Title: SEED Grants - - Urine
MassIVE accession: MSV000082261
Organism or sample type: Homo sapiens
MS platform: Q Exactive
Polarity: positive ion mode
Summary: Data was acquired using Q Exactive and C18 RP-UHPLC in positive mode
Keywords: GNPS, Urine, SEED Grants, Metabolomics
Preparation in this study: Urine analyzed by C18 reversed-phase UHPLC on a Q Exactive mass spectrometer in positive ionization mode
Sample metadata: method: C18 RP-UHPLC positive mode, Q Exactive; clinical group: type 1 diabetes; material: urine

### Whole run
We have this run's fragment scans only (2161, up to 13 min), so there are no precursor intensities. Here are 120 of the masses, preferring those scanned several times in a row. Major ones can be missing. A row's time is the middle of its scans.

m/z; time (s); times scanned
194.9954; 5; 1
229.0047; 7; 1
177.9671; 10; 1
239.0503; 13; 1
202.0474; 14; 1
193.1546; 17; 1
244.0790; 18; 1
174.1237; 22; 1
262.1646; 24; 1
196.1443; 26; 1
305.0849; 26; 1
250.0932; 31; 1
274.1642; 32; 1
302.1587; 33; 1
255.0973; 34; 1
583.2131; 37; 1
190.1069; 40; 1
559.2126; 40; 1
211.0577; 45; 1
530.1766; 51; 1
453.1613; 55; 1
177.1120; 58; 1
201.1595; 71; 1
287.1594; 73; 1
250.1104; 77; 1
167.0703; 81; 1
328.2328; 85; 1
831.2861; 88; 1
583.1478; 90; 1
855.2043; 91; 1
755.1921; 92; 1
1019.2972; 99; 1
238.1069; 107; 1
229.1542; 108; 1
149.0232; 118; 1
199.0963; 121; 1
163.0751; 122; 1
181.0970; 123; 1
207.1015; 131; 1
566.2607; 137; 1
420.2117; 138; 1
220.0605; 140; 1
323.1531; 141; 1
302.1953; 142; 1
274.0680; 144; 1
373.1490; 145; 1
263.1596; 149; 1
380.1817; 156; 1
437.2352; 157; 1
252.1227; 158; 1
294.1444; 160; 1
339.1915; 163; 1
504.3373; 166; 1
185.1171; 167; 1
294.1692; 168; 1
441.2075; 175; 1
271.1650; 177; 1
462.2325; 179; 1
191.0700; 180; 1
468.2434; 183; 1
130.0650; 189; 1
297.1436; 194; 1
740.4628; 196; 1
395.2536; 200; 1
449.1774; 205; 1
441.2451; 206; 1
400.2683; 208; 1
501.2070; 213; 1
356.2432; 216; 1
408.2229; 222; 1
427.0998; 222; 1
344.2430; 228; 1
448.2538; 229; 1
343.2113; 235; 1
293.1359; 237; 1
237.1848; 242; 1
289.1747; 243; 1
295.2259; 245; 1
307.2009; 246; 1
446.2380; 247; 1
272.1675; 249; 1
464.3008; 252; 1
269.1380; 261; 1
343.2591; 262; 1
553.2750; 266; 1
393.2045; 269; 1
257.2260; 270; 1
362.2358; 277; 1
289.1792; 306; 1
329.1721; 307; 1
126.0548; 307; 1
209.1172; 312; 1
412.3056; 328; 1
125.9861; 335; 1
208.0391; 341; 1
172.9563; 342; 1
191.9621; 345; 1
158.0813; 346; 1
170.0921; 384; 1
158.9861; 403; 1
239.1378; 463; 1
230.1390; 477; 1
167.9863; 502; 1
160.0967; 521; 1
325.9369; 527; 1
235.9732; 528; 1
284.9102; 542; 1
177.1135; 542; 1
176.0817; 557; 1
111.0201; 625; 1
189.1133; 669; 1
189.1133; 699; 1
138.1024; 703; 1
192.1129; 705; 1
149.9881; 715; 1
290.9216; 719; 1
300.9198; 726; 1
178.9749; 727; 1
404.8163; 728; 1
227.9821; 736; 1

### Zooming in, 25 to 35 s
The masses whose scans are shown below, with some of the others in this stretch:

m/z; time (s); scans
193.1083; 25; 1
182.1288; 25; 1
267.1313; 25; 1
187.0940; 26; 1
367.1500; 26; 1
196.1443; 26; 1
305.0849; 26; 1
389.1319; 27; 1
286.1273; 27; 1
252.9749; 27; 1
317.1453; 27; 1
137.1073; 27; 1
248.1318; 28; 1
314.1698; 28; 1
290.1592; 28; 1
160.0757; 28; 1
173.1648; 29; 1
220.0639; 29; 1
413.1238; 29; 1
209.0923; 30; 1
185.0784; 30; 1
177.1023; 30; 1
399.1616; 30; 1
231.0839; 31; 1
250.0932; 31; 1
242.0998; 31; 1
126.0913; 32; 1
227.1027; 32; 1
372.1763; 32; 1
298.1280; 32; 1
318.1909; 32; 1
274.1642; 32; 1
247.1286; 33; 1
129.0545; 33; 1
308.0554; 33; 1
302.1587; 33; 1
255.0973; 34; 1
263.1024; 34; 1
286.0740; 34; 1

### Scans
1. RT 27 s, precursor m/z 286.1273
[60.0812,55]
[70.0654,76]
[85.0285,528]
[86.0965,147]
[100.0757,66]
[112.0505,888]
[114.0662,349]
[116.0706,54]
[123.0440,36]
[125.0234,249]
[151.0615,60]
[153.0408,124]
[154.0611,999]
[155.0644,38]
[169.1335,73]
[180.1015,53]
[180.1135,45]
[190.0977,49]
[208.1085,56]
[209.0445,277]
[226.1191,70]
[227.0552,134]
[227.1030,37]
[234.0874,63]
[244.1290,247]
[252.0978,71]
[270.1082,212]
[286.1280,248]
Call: Ion formula probably C13H20NO6+. A better scan would help confirm this.

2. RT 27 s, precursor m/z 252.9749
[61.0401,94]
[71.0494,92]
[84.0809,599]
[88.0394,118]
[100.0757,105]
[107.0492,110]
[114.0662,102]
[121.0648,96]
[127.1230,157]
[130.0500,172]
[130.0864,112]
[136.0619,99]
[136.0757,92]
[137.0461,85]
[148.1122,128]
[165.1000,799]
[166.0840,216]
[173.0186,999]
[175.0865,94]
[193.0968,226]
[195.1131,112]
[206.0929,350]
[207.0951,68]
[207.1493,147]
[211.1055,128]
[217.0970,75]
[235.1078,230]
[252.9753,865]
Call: Losses from the precursor: SO3 to 173.0186.

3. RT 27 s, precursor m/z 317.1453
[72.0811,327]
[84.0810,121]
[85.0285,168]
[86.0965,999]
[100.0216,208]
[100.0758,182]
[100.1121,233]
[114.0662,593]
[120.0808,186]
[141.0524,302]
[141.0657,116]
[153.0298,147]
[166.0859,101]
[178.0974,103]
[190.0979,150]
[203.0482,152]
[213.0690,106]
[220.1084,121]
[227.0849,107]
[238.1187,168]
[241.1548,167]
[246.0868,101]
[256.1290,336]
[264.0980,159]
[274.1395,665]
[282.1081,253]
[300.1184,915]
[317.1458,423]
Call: Ion formula probably C12H21N4O6+. (p = 0.63).
Peaks:
- 72.0811 C4H10N+
- 84.0810 C5H10N+
- 85.0285 C4H5O2+
- 86.0965 C5H12N+
- 100.0758 C5H10NO+
- 100.1121 C6H14N+
- 114.0662 C4H8N3O+
- 120.0808 C8H10N+ (C4H11N3O6 lost)
- 141.0524 C5H7N3O2+•
- 141.0657 C6H9N2O2+ (C6H12N2O4 lost)
- 153.0298 C6H5N2O3+ (C6H16N2O3 lost)
- 166.0859 C9H12NO2+ (C3H9N3O4 lost)
- 178.0974 C9H12N3O+ (C3H9NO5 lost)
- 190.0979 C10H12N3O+
- 220.1084 C11H14N3O2+
- 238.1187 C11H16N3O3+ (CH5NO3 lost)
- 246.0868 C12H12N3O3+
- 256.1290 C11H18N3O4+ (CH3NO2 lost)
- 264.0980 C12H14N3O4+ (2 H2O + NH3 lost)
- 274.1395 C11H20N3O5+ (HNCO lost)
- 282.1081 C12H16N3O5+ (H2O + NH3 lost)
- 300.1184 C12H18N3O6+ (NH3 lost)
- 317.1458 C12H21N4O6+ (precursor)

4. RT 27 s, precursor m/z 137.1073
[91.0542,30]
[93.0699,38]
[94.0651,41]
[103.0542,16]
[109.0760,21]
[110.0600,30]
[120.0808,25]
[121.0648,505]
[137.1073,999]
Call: Composition C8H13N2+; not identified further.

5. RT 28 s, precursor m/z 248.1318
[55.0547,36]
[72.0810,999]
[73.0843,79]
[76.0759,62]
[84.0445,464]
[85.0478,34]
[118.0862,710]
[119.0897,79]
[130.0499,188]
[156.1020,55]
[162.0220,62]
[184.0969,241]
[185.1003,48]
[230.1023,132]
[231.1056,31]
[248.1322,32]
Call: [M+H]+ of C10H18N2O5; best candidate, uncertain: gamma-glutamylvaline, CC(C)C(NC(=O)CCC(N)C(=O)O)C(=O)O. (p = 0.64) Likely class: Carboxylic acids and derivatives. The selected precursor is its M+1 isotope peak.

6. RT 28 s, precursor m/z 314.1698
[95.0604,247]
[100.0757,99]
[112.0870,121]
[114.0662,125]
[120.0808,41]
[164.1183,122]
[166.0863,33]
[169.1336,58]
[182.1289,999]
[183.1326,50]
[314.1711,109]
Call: C14H24N3O5+; most likely C14H23N3O5 as [M+H]+. No structure assigned. A better scan would help confirm this. (p = 0.85).
Peaks:
- 95.0604 C5H7N2+
- 100.0757 C5H10NO+
- 112.0870 C5H10N3+
- 114.0662 C4H8N3O+
- 120.0808 C8H10N+ (C6H14N2O5 lost)
- 164.1183 C9H14N3+ (C5H10O5 lost)
- 169.1336 C9H17N2O+ (C5H7NO4 lost)
- 182.1289 C9H16N3O+ (C5H8O4 lost)
- 314.1711 C14H24N3O5+ (precursor)

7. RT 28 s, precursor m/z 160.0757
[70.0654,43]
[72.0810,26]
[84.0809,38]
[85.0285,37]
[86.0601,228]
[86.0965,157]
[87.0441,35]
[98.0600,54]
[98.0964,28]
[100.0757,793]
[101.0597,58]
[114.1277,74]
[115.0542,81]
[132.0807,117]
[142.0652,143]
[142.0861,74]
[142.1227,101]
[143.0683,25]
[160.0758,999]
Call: Ion formula probably C10H10NO+. This spectrum alone may not be enough to confirm it.

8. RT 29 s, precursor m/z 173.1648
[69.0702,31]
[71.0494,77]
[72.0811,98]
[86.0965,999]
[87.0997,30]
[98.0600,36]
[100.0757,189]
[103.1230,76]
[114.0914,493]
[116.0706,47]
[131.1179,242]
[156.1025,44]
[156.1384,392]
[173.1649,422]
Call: C9H21N2O+; most likely C9H20N2O as [M+H]+. No structure assigned. (p = 0.99). Likely class: Carboximidic acids and derivatives.
Possible structures for C9H20N2O [M+H]+ (probability):
- N-(5-aminopentyl)butanamide, CCCC(=O)NCCCCCN (in silico) (10%)
- N-(5-aminopentyl)-2-methylpropanamide, CC(C)C(=O)NCCCCCN (9%)
- not listed (81%)
Peaks:
- 71.0494 C4H7O+ (C5H14N2 lost)
- 72.0811 C4H10N+ (C5H11NO lost)
- 86.0965 C5H12N+ (C4H9NO lost)
- 100.0757 C5H10NO+ (C4H11N lost)
- 103.1230 C5H15N2+ (C4H6O lost)
- 114.0914 C6H12NO+ (C3H9N lost)
- 131.1179 C6H15N2O+ (C3H6 lost)
- 156.1384 C9H18NO+ (NH3 lost)
- 173.1649 C9H21N2O+ (precursor)

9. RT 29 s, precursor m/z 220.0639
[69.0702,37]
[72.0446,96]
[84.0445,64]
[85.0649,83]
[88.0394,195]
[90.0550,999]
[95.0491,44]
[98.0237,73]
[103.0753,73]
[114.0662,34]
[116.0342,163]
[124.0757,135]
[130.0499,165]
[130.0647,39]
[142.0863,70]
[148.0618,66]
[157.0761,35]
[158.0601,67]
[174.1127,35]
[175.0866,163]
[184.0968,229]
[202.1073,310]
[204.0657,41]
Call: C8H14NO4S+; most likely C8H13NO4S as [M+H]+. No structure assigned. (p = 0.86). Likely class: Carboxylic acids and derivatives. A better scan would help confirm this.
Possible structures for C8H13NO4S [M+H]+ (probability):
- N-acetylalliin, C=CCS(=O)CC(NC(C)=O)C(=O)O (10%)
- not listed (90%)
Peaks:
- 72.0446 C3H6NO+ (C5H8O3S lost)
- 84.0445 C4H6NO+ (C4H8O3S lost)
- 85.0649 C5H9O+ (C3H5NO3S lost)
- 88.0394 C3H6NO2+ (C5H8O2S lost)
- 90.0550 C3H8NO2+ (C5H6O2S lost)
- 95.0491 C6H7O+ (C2H7NO3S lost)
- 98.0237 C4H4NO2+ (C4H10O2S lost)
- 103.0753 C5H11O2+ (C3H3NO2S lost)
- 116.0342 C4H6NO3+ (C4H8OS lost)
- 124.0757 C7H10NO+ (CH4O3S lost)
- 130.0499 C5H8NO3+ (C3H6OS lost)
- 142.0863 C7H12NO2+ (CH2O2S lost)

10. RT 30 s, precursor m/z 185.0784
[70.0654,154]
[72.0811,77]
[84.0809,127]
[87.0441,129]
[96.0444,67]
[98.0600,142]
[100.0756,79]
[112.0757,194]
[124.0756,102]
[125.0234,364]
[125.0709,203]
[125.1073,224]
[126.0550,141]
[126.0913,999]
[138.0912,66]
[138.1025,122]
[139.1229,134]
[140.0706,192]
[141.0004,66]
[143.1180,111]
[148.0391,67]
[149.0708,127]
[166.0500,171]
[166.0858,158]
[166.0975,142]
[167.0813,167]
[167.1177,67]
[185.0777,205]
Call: Small ions: 140.0706 C7H10NO2+, 126.0550 C6H8NO2+, 125.0709 C6H9N2O+, 125.0234 C6H5O3+, 112.0757 C6H10NO+, 87.0441 C4H7O2+.

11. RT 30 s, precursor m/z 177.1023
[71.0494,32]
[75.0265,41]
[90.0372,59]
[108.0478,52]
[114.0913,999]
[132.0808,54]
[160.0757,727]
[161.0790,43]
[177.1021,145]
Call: C10H13N2O+; most likely C10H12N2O as [M+H]+. No structure assigned.

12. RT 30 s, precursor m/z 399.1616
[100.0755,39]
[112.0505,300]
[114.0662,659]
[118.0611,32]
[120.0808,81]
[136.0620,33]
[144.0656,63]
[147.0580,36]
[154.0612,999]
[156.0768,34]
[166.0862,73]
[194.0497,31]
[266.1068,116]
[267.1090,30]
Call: Small ions: 154.0612 C6H8N3O2+, 144.0656 C6H10NO3+, 120.0808 C8H10N+, 114.0662 C4H8N3O+, 112.0505 C4H6N3O+. Tentative formulas, best first: C15H23N6O7+, score 0.26.

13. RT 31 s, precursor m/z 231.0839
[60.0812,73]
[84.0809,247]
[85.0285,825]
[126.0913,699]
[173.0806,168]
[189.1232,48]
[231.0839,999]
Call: Small ions: 126.0913 C7H12NO+, 84.0809 C5H10N+, 60.0812 C3H10N+.

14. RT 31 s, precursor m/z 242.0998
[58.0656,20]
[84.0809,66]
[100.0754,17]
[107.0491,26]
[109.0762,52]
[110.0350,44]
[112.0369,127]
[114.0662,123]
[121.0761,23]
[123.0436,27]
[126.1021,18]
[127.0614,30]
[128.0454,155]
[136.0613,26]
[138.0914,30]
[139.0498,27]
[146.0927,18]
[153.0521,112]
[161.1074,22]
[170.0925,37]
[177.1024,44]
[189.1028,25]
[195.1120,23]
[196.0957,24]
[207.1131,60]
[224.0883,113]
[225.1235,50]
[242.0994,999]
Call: C9H17NNaO5+; most likely C9H17NO5 as [M+Na]+. No structure assigned.

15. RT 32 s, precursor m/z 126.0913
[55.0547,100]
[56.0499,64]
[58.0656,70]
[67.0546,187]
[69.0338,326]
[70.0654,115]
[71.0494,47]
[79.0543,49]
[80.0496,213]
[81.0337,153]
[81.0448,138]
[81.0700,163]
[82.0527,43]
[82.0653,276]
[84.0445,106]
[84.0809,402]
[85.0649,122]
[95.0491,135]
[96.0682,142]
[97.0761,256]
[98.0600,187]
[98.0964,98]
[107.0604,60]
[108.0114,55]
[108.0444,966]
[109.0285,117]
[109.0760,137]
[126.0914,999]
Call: Composition C7H12NO+; not identified further. (p = 0.97).
Peaks:
- 55.0547 C4H7+ (C3H5NO lost)
- 56.0499 C3H6N+ (C4H6O lost)
- 58.0656 C3H8N+ (C4H4O lost)
- 67.0546 C5H7+ (C2H5NO lost)
- 69.0338 C4H5O+ (C3H7N lost)
- 70.0654 C4H8N+ (C3H4O lost)
- 71.0494 C4H7O+ (C3H5N lost)
- 79.0543 C6H7+ (CH5NO lost)
- 80.0496 C5H6N+ (C2H6O lost)
- 81.0337 C5H5O+ (C2H7N lost)
- 81.0700 C6H9+ (CH3NO lost)
- 82.0653 C5H8N+ (C2H4O lost)
- 84.0445 C4H6NO+ (C3H6 lost)
- 84.0809 C5H10N+ (C2H2O lost)
- 85.0649 C5H9O+ (C2H3N lost)
- 95.0491 C6H7O+ (CH5N lost)
- 98.0600 C5H8NO+ (C2H4 lost)
- 98.0964 C6H12N+ (CO lost)
- 126.0914 C7H12NO+ (precursor)

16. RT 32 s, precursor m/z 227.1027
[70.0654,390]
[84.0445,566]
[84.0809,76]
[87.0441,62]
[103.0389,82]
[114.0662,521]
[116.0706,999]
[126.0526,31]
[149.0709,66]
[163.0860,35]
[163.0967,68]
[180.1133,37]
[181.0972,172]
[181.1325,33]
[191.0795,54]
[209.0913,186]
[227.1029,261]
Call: [M+H]+ of C10H14N2O4; a weak lead is PyroGlu-Pro, O=C1CCC(C(=O)N2CCCC2C(=O)O)N1 or something close to it. (p = 0.55). Likely class: Carboxylic acids and derivatives.
Peaks:
- 70.0654 C4H8N+ (C6H7NO4 lost)
- 84.0445 C4H6NO+ (C6H9NO3 lost)
- 84.0809 C5H10N+ (C5H5NO4 lost)
- 87.0441 C4H7O2+ (C6H8N2O2 lost)
- 103.0389 C4H7O3+ (C6H8N2O lost)
- 116.0706 C5H10NO2+ (C5H5NO2 lost)
- 149.0709 C8H9N2O+ (C2H6O3 lost)
- 181.0972 C9H13N2O2+ (CH2O2 lost)
- 209.0913 C10H13N2O3+ (H2O lost)
- 227.1029 C10H15N2O4+ (precursor)

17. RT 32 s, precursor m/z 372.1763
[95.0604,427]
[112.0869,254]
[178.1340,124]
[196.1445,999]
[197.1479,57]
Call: Losses from the precursor: C6H8O6 to 196.1445. Tentative formulas, best first: C16H26N3O7+, score 0.83. Under C16H26N3O7+: peaks explained: 196.1445 C10H18N3O+, 178.1340 C10H16N3+, 112.0869 C5H10N3+, 95.0604 C5H7N2+.

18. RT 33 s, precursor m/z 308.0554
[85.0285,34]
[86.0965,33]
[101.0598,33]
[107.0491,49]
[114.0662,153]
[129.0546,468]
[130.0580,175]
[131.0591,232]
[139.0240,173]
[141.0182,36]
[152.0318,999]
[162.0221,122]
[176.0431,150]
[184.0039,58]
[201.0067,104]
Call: C12H15NNaO5S+; most likely C12H15NO5S as [M+Na]+. No structure assigned. (p = 0.89). Likely class: Carboxylic acids and derivatives.
Possible structures for C12H15NO5S [M+Na]+ (probability):
- CC(=O)NC(C[S+]([O-])Cc1ccccc1O)C(=O)O (in silico) (7%)
- CC(=O)NC(CS(=O)Cc1cccc(O)c1)C(=O)O (7%)
- not listed (86%)
Peaks:
- 107.0491 C7H7O+
- 129.0546 C6H9O3+ (C6H6NNaO2S lost)
- 152.0318 C5H7NNaO3+ (C7H8O2S lost)
- 162.0221 C5H8NO3S+ (C7H7NaO2 lost)
- 184.0039 C5H7NNaO3S+ (C7H8O2 lost)

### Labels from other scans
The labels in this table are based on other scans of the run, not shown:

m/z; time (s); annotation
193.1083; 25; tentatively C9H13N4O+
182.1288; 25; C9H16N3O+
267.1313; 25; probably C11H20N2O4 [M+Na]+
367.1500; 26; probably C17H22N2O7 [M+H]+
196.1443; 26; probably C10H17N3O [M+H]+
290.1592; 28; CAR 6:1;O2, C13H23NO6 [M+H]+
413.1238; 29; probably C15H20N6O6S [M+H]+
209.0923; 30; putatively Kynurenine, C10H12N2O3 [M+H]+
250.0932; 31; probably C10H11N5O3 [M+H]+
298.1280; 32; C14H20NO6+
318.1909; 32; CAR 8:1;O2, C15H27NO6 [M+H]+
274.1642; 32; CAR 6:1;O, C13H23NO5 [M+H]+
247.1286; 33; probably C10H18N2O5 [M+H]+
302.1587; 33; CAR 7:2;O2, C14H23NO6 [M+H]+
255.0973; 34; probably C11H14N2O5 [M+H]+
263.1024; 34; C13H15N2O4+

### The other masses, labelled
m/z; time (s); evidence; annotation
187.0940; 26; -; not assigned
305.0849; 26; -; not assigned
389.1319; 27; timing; probably [M+Na]+ of the molecule that gives 367.1500 (C17H22N2O7)
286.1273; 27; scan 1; tentatively C13H20NO6+
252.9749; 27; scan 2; not assigned
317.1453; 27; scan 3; tentatively C12H21N4O6+
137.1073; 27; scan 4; probably C8H13N2+
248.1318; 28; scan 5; perhaps an isotope peak of C10H19N2O5+
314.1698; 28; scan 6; probably C14H23N3O5 [M+H]+
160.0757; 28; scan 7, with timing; probably [M+H-NH3]+ of the molecule that gives 177.1023 (C10H12N2O)
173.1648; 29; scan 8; probably C9H20N2O [M+H]+
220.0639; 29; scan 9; probably C8H13NO4S [M+H]+
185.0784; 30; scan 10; not assigned
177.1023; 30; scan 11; probably C10H12N2O [M+H]+
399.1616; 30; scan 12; not assigned
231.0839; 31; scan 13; not assigned
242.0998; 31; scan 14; probably C9H17NO5 [M+Na]+
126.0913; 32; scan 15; C7H12NO+
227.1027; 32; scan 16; tentatively PyroGlu-Pro or an isomer, C10H14N2O4 [M+H]+
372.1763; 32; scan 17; not assigned
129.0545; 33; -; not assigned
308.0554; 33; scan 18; probably C12H15NO5S [M+Na]+
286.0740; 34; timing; probably [M+H]+ of the molecule that gives 308.0554 (C12H15NO5S)

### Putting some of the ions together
- At 26 s, 2 masses probably come from one molecule, C17H22N2O7: 367.1500 [M+H]+ and 389.1319 [M+Na]+.
- At 30 s, 2 masses probably come from one molecule, C10H12N2O: 177.1023 [M+H]+ and 160.0757 [M+H-NH3]+.
- At 33 s, 2 masses probably come from one molecule, C12H15NO5S: 308.0554 [M+Na]+ and 286.0740 [M+H]+.